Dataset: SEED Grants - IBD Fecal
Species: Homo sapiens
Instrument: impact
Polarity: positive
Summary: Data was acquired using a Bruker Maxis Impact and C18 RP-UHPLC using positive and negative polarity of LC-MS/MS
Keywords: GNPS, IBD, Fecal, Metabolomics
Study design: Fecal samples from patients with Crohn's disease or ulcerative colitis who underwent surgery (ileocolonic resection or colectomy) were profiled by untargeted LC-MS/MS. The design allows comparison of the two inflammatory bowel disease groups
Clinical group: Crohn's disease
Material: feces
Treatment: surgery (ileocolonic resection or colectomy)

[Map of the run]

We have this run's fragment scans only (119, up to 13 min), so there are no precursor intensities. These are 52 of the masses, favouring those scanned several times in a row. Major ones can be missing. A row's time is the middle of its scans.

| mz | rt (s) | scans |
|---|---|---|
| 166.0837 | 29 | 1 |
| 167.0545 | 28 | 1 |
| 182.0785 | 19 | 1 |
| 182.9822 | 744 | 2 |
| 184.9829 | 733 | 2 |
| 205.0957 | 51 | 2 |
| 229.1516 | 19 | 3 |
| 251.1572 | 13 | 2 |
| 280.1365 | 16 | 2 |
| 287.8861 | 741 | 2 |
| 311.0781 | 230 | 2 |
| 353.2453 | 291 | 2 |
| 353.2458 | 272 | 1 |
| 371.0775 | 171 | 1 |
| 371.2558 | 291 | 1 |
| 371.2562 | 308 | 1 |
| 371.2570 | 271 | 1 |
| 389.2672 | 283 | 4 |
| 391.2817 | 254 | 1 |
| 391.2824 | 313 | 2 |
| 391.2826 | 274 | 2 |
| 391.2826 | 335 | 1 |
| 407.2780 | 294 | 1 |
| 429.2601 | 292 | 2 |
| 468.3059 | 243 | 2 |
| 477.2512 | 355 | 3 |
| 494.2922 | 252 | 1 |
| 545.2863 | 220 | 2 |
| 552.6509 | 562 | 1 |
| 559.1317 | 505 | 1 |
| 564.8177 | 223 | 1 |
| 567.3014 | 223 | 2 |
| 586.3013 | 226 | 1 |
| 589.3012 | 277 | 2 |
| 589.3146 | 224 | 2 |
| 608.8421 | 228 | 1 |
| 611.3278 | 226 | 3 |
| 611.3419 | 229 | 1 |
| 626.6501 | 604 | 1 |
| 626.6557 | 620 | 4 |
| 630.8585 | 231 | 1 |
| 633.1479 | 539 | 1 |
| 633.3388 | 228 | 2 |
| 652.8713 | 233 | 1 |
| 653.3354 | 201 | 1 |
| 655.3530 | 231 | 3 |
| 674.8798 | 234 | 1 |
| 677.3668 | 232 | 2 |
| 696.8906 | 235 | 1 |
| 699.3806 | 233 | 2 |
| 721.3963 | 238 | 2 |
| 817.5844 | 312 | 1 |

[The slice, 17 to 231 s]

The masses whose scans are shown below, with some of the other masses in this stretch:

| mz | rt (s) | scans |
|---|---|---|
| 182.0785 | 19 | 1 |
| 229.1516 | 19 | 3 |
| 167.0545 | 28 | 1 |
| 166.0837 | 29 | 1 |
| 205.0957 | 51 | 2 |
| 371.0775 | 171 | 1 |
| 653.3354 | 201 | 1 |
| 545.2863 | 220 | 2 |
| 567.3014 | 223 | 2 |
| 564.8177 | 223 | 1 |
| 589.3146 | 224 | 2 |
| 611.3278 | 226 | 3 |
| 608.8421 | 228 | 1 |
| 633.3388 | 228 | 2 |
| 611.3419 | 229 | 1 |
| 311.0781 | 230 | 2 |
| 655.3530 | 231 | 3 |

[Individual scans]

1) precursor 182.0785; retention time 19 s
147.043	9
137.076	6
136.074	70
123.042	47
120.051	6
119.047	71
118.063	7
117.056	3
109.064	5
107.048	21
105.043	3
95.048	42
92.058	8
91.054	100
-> By mass alone: 118.063 C8H8N+, 107.048 C7H7O+, 95.048 C6H7O+. Formula: undetermined. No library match.

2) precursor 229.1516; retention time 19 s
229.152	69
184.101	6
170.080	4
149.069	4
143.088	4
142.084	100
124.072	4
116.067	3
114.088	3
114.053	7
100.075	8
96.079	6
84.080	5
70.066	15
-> By mass alone: 114.053 C5H8NO2+, 96.079 C6H10N+. Formula: undetermined. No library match.

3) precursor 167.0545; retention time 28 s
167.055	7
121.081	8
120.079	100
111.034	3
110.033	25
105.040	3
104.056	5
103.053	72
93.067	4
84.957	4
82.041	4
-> The ion is C6H7N4O2+. Much of the strong signal is not assigned to this ion.

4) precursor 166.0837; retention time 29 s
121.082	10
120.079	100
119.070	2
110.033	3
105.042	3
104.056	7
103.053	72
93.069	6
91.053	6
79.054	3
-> By mass alone: 120.079 C8H10N+, 103.053 C8H7+, 91.053 C7H7+. Formula: undetermined. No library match.

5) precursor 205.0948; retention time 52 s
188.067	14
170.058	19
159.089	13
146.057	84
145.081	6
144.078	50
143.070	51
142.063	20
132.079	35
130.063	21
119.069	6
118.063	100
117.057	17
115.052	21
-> Mass differences fit NH3 to 188.067, CH2O2 to 159.089, C2H5NO2 to 130.063. Fragments: 146.057 C9H8NO+, 132.079 C9H10N+, 130.063 C9H8N+, 118.063 C8H8N+. Likely Tryptophan, NC(Cc1c[nH]c2ccccc12)C(=O)O (C11H12N2O2, [M+H]+).
Candidates for C11H12N2O2 [M+H]+, with the chance of each:
72% Tryptophan, NC(Cc1c[nH]c2ccccc12)C(=O)O
28% something else

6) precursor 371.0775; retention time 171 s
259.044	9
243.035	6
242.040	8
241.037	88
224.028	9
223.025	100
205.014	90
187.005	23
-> Likely metal adduct ion. A better scan would help confirm this.

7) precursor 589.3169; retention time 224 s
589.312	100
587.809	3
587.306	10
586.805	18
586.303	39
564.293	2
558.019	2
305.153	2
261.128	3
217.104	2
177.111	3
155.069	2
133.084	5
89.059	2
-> By mass alone: 155.069 C8H11O3+, 89.059 C4H9O2+. Formula: undetermined. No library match.

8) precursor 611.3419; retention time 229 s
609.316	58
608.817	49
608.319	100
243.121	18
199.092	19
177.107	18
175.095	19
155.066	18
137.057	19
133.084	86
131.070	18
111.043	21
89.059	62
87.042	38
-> Best ion formula, uncertain: C33H47N4O7+. A better scan would help confirm this.

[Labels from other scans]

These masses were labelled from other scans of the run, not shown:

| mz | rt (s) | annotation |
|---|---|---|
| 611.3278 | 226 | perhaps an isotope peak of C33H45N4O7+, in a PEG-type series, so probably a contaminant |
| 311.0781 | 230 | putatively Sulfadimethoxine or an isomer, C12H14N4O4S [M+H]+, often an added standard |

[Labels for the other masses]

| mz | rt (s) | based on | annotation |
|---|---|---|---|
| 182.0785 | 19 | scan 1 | unlabelled |
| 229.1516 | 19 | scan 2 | unlabelled |
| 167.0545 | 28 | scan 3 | probably C6H7N4O2+ (the spectrum may be mixed) |
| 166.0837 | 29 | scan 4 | unlabelled |
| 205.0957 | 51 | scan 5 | likely Tryptophan, C11H12N2O2 [M+H]+ |
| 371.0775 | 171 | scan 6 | probably a metal adduct ion |
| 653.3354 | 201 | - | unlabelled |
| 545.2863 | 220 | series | probably a PEG-type polymer or detergent, one of a series 44.026 Da apart in neutral mass |
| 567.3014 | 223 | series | probably a PEG-type polymer or detergent, one of a series 44.026 Da apart in neutral mass |
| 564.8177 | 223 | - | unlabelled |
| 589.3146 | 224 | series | probably a PEG-type polymer or detergent, one of a series 44.026 Da apart in neutral mass |
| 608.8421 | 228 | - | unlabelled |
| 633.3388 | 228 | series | probably a PEG-type polymer or detergent, one of a series 44.026 Da apart in neutral mass |
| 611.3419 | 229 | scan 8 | tentatively C33H47N4O7+ |
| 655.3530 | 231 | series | probably a PEG-type polymer or detergent, one of a series 44.026 Da apart in neutral mass |